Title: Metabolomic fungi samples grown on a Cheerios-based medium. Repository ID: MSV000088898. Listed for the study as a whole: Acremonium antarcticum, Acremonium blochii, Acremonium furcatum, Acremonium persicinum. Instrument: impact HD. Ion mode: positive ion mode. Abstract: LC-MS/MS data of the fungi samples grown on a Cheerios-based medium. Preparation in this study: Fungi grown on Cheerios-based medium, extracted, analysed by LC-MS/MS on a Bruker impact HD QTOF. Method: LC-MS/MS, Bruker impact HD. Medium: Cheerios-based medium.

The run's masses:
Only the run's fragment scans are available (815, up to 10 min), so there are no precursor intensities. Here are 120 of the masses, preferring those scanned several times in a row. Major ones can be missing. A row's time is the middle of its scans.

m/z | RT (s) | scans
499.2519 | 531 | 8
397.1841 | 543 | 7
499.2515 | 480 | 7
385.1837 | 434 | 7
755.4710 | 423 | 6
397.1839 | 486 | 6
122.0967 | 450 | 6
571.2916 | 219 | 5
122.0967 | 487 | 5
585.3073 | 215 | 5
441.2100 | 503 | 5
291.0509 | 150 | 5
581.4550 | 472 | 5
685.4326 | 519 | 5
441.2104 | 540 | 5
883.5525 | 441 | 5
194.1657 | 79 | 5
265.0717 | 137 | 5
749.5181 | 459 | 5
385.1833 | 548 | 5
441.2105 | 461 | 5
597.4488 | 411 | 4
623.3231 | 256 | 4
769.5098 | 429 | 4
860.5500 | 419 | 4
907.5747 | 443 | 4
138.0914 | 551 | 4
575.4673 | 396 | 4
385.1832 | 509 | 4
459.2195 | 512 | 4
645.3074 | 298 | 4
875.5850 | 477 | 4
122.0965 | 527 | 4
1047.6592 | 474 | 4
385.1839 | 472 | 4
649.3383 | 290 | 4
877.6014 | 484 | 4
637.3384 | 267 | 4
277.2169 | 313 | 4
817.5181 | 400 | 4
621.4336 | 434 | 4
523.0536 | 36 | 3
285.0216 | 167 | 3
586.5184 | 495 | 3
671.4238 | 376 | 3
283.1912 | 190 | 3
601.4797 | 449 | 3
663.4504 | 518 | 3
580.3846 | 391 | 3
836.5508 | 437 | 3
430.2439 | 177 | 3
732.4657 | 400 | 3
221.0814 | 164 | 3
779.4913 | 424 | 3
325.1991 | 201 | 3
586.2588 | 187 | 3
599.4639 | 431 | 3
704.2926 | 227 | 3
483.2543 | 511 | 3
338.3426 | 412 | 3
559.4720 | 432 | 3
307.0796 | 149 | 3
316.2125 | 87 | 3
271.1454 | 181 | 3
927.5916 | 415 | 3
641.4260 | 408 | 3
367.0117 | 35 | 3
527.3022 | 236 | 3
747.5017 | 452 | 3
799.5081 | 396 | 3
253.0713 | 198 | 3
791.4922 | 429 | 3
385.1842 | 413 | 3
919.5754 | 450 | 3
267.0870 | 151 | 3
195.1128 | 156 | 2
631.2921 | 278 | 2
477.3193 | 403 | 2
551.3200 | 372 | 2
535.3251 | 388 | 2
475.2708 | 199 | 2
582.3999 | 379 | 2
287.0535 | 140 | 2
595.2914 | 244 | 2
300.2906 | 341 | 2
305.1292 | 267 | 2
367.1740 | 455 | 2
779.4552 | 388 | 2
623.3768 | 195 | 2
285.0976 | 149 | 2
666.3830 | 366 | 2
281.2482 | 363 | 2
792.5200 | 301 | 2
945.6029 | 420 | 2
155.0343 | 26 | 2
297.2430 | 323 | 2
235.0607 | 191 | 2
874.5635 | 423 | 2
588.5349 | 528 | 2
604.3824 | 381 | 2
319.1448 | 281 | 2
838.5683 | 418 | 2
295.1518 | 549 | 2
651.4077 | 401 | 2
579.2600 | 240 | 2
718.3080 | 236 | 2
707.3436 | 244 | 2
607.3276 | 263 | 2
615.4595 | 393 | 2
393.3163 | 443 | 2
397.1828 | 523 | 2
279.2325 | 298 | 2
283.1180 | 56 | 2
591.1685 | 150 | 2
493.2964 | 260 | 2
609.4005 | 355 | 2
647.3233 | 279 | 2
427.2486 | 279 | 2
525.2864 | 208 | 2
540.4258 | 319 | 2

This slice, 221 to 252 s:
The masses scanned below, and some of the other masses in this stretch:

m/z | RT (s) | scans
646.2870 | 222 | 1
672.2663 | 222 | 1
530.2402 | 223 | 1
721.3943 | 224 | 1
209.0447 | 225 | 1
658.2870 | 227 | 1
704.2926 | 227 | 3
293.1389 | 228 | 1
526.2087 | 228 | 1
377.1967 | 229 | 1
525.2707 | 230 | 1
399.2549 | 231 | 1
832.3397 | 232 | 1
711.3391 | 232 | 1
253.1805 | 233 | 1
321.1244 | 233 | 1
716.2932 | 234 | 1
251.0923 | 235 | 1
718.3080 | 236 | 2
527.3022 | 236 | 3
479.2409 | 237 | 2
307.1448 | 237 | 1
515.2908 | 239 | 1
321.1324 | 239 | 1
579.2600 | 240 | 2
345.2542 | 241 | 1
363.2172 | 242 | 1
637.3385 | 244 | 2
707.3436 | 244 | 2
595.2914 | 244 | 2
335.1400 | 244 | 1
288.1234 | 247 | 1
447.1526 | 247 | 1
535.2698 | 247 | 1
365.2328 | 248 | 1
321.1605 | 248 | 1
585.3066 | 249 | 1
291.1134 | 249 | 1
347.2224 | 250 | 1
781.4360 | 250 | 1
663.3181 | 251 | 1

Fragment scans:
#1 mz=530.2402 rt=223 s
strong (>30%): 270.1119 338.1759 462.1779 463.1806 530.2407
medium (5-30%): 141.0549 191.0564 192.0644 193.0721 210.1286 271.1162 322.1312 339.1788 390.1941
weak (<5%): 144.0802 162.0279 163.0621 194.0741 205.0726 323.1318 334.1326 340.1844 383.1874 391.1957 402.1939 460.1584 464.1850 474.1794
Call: Losses from the precursor: C5H8 to 462.1779. By mass alone: 141.0549 C7H9O3+.

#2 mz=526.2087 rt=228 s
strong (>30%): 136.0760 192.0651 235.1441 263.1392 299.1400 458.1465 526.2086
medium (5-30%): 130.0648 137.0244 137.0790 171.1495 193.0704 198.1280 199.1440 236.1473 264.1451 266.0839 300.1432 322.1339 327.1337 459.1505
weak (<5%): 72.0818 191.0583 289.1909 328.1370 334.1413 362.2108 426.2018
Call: Losses from the precursor: C5H8 to 458.1465. By mass alone: 171.1495 C9H19N2O+, 136.0760 C8H10NO+.

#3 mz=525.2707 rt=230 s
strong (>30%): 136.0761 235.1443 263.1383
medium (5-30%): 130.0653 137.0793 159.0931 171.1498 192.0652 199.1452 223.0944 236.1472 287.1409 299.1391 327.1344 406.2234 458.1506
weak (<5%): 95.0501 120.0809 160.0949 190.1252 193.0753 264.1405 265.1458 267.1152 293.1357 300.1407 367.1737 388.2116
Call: By mass alone: 171.1498 C9H19N2O+, 136.0761 C8H10NO+, 130.0653 C9H8N+.

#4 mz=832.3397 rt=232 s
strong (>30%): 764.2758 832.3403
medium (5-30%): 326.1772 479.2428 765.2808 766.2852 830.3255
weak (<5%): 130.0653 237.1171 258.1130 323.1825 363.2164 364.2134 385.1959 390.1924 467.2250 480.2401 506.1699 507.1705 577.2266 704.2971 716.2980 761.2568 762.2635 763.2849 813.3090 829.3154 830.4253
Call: Losses from the precursor: C5H8 to 764.2758. By mass alone: 130.0653 C9H8N+.

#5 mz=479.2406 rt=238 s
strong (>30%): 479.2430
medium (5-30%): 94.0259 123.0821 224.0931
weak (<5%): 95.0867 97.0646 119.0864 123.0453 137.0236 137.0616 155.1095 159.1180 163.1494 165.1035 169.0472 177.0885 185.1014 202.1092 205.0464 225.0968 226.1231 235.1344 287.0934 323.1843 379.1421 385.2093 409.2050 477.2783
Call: Tentative composition C27H36NaO6+. This ion alone may not settle the call.

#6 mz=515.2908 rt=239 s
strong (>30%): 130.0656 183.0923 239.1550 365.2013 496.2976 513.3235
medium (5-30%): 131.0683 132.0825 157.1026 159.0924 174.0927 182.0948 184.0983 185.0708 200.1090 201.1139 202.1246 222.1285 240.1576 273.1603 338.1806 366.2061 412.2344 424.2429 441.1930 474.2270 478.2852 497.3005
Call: By mass alone: 159.0924 C10H11N2+, 130.0656 C9H8N+.

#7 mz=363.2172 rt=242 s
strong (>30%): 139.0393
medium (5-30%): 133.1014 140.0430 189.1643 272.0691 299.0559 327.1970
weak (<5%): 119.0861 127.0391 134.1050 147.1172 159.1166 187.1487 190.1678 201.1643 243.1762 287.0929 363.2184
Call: Likely formula C21H30O5 ([M+H]+, ion C21H31O5+). (p = 0.97).
Annotated peaks: 133.1014 = C10H13+; 139.0393 = C7H7O3+; 189.1643 = C14H21+; 201.1643 = C15H21+; 327.1970 = C21H27O3+ loss of 2 H2O; 363.2184 = C21H31O5+ (precursor)

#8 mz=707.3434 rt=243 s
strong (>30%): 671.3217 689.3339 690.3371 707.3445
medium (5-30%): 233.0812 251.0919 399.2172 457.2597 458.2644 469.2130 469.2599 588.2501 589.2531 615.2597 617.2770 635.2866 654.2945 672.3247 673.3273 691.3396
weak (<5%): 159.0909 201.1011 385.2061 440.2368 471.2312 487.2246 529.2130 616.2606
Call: Losses from the precursor: H2O to 689.3339, 2 H2O to 671.3217.

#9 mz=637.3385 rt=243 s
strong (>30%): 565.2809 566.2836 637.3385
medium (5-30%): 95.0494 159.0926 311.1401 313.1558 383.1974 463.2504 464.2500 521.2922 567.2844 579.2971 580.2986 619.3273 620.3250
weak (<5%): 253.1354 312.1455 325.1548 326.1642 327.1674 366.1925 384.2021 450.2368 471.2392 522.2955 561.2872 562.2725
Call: Losses from the precursor: H2O to 619.3273. By mass alone: 159.0926 C10H11N2+, 95.0494 C6H7O+.

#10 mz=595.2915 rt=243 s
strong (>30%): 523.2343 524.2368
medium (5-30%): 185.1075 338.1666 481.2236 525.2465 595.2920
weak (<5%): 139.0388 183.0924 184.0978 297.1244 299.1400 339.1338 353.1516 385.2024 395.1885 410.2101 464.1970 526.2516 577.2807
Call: Tentative composition C35H39N4O5+. (p = 0.53).
Annotated peaks: 185.1075 = C12H13N2+; 297.1244 = C17H17N2O3+; 338.1666 = C23H20N3+; 339.1338 = C19H19N2O4+; 464.1970 = C29H26N3O3+; 481.2236 = C29H29N4O3+; 523.2343 = C31H31N4O4+ loss of C4H8O; 595.2920 = C35H39N4O5+ (precursor)

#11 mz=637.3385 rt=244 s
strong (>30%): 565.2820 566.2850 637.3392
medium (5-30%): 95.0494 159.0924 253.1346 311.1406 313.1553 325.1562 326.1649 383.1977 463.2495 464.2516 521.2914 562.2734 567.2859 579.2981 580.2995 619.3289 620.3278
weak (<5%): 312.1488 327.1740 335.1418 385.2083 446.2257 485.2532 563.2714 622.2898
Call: Losses from the precursor: H2O to 619.3289. By mass alone: 159.0924 C10H11N2+, 95.0494 C6H7O+.

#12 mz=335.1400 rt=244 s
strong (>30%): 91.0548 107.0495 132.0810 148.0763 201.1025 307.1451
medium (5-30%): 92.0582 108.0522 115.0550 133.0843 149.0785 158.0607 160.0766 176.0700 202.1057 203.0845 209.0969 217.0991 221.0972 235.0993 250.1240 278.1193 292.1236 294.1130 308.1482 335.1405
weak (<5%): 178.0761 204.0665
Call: Tentative composition C20H19N2O3+. (p = 0.53).
Structure candidates for C20H18N2O3 [M+H]+, most likely first: Cn1c(=O)c(=Cc2ccc(O)cc2)n(C)c(=O)c1=Cc1ccccc1 (in silico) (9%); COc1cccc(C=C2NC(=O)C3Cc4ccccc4CN3C2=O)c1 (4%); none of these (87%)
Annotated peaks: 91.0548 = C7H7+; 107.0495 = C7H7O+; 115.0550 = C9H7+; 132.0810 = C9H10N+; 148.0763 = C9H10NO+; 158.0607 = C10H8NO+; 160.0766 = C10H10NO+; 201.1025 = C12H13N2O+; 204.0665 = C11H10NO3+; 209.0969 = C15H13O+; 221.0972 = C16H13O+; 235.0993 = C16H13NO+•; 250.1240 = C17H16NO+ loss of C3H3NO2; 278.1193 = C18H16NO2+ loss of C2H3NO; 294.1130 = C18H16NO3+ loss of C2H3N; 307.1451 = C19H19N2O2+ loss of CO; 335.1405 = C20H19N2O3+ (precursor)

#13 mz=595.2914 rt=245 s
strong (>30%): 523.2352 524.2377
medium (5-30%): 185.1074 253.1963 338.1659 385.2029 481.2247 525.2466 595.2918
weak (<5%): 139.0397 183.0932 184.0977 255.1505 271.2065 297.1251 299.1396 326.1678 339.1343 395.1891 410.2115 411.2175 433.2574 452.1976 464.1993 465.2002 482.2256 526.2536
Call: Tentative composition C35H39N4O5+. (p = 0.53).
Annotated peaks: 185.1074 = C12H13N2+; 253.1963 = C19H25+; 297.1251 = C17H17N2O3+; 338.1659 = C23H20N3+; 481.2247 = C29H29N4O3+; 523.2352 = C31H31N4O4+ loss of C4H8O; 595.2918 = C35H39N4O5+ (precursor)

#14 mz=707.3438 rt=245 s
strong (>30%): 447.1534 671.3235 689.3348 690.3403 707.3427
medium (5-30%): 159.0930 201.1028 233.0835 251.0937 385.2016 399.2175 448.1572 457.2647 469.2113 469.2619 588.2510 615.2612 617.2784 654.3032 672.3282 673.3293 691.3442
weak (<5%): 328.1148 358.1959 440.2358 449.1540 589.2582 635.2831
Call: Losses from the precursor: H2O to 689.3348, 2 H2O to 671.3235. Candidate ion formulas, none certain: C39H46F3N4O5+, score 0.88; C39H48N4NaO7+, score 0.11. If right, neutral C39H45F3N4O5, [M+H]+. Assuming C39H46F3N4O5+: peaks explained: 689.3348 C39H44F3N4O4+, 671.3235 C39H42F3N4O3+, 399.2175 C24H31O5+, 385.2016 C23H29O5+, 201.1028 C12H13N2O+.

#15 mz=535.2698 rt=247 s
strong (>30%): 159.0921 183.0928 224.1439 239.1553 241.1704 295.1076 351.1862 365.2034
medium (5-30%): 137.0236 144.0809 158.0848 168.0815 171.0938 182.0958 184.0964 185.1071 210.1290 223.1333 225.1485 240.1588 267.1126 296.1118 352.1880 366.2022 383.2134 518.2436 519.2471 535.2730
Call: Losses from the precursor: NH3 to 518.2436. By mass alone: 168.0815 C12H10N+, 159.0921 C10H11N2+, 144.0809 C10H10N+.

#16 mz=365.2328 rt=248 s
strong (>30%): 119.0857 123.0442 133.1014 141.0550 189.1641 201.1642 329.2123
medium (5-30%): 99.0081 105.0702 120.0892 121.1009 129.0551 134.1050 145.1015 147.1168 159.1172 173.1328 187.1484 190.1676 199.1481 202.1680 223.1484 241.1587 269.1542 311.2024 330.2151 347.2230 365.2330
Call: Likely formula C21H32O5 ([M+H]+, ion C21H33O5+). (p = 0.98). Likely class: Naphthopyrans.
Structure candidates for C21H32O5 [M+H]+, most likely first: Talarolutin B, CC1CC(=O)C2=C(O1)OC1(C)CCC3C(C)(C)C(O)CC(O)C3(C)C1C2 (31%); CC1CC(=O)C2=C(O1)OC1(C)C(O)CC3C(C)(C)C(O)CCC3(C)C1C2 (20%); none of these (49%)
Annotated peaks: 99.0081 = C4H3O3+; 105.0702 = C8H9+; 119.0857 = C9H11+; 121.1009 = C9H13+; 129.0551 = C6H9O3+; 133.1014 = C10H13+; 141.0550 = C7H9O3+; 145.1015 = C11H13+; 147.1168 = C11H15+; 159.1172 = C12H15+; 173.1328 = C13H17+; 187.1484 = C14H19+; 189.1641 = C14H21+; 199.1481 = C15H19+; 201.1642 = C15H21+; 269.1542 = C18H21O2+; 311.2024 = C21H27O2+ loss of 3 H2O; 329.2123 = C21H29O3+ loss of 2 H2O; 347.2230 = C21H31O4+ loss of H2O; 365.2330 = C21H33O5+ (precursor)

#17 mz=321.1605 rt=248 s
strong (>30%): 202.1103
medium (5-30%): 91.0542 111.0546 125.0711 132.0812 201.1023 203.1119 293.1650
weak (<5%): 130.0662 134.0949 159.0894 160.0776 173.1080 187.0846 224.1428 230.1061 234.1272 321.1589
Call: Likely formula C20H20N2O2 ([M+H]+, ion C20H21N2O2+). (p = 0.88).
Annotated peaks: 91.0542 = C7H7+; 125.0711 = C6H9N2O+; 132.0812 = C9H10N+; 173.1080 = C11H13N2+; 201.1023 = C12H13N2O+; 202.1103 = C12H14N2O+•; 293.1650 = C19H21N2O+ loss of CO; 321.1589 = C20H21N2O2+ (precursor)

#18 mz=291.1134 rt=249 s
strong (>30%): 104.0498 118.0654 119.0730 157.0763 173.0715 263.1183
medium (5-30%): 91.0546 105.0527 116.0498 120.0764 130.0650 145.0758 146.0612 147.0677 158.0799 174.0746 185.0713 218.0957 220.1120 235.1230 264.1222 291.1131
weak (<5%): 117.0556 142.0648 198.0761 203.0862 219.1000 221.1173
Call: Putatively Piperafizine B (C18H14N2O2, [M+H]+): O=c1[nH]c(=Cc2ccccc2)c(=O)[nH]c1=Cc1ccccc1. Class: Diazines.
Annotated peaks: 91.0546 = C7H7+ benzyl/tropylium; 104.0498 = C7H6N+; 116.0498 = C8H6N+; 118.0654 = C8H8N+; 119.0730 = C8H9N+•; 130.0650 = C9H8N+; 142.0648 = C10H8N+; 145.0758 = C9H9N2+; 146.0612 = C9H8NO+; 157.0763 = C10H9N2+; 173.0715 = C10H9N2O+; 185.0713 = C11H9N2O+; 203.0862 = C16H11+ loss of C2H4N2O2; 220.1120 = C16H14N+ loss of C2HNO2; 235.1230 = C16H15N2+ loss of C2O2; 263.1183 = C17H15N2O+ loss of CO; 291.1131 = C18H15N2O2+ (precursor)

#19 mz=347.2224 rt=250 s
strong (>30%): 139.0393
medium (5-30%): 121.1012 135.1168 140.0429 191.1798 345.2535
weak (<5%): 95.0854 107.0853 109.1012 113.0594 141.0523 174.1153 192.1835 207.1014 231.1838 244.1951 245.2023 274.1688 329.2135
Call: Likely formula C21H30O4 ([M+H]+, ion C21H31O4+). (p = 0.93).
Structure candidates for C21H30O4 [M+H]+, most likely first: Cc1cc(=O)c2c(o1)OC1(C)C(CCC3C(C)(C)C(O)CCC31C)C2 (22%); Cc1cc(=O)c2c(o1)OC1(C)CCC3C(C)(C)C(O)CCC3(C)C1C2 (in silico) (8%); none of these (70%)
Annotated peaks: 121.1012 = C9H13+; 135.1168 = C10H15+; 139.0393 = C7H7O3+; 191.1798 = C14H23+

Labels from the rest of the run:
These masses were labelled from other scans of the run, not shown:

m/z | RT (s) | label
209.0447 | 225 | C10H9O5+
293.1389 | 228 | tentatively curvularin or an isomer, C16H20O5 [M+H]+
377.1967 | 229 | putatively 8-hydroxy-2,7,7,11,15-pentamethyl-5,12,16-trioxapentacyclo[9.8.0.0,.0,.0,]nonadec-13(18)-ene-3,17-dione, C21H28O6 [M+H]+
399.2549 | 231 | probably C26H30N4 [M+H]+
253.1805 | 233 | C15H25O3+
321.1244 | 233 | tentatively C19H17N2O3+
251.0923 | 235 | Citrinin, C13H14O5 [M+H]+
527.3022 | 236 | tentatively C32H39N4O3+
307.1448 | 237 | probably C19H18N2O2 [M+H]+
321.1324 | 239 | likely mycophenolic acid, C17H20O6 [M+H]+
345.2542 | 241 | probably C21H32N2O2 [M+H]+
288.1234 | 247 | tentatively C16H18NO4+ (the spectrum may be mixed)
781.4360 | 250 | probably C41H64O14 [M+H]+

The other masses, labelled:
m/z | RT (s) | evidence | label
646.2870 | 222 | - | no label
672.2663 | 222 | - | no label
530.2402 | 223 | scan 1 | no label
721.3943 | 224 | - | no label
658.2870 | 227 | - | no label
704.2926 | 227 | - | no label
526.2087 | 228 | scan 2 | no label
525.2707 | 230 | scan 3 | no label
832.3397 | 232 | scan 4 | no label
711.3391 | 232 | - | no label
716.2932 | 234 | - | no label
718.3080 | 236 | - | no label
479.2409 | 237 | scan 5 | tentatively C27H36NaO6+
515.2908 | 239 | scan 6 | no label
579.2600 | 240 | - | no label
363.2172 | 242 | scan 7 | probably C21H30O5 [M+H]+
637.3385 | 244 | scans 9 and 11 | no label
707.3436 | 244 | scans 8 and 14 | no label
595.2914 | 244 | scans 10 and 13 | tentatively C35H39N4O5+
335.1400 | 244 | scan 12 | tentatively C20H19N2O3+
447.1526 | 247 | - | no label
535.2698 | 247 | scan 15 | no label
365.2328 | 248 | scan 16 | probably C21H32O5 [M+H]+
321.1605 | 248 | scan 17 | probably C20H20N2O2 [M+H]+
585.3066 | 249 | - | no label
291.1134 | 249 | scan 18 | putatively Piperafizine B, C18H14N2O2 [M+H]+
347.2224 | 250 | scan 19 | probably C21H30O4 [M+H]+
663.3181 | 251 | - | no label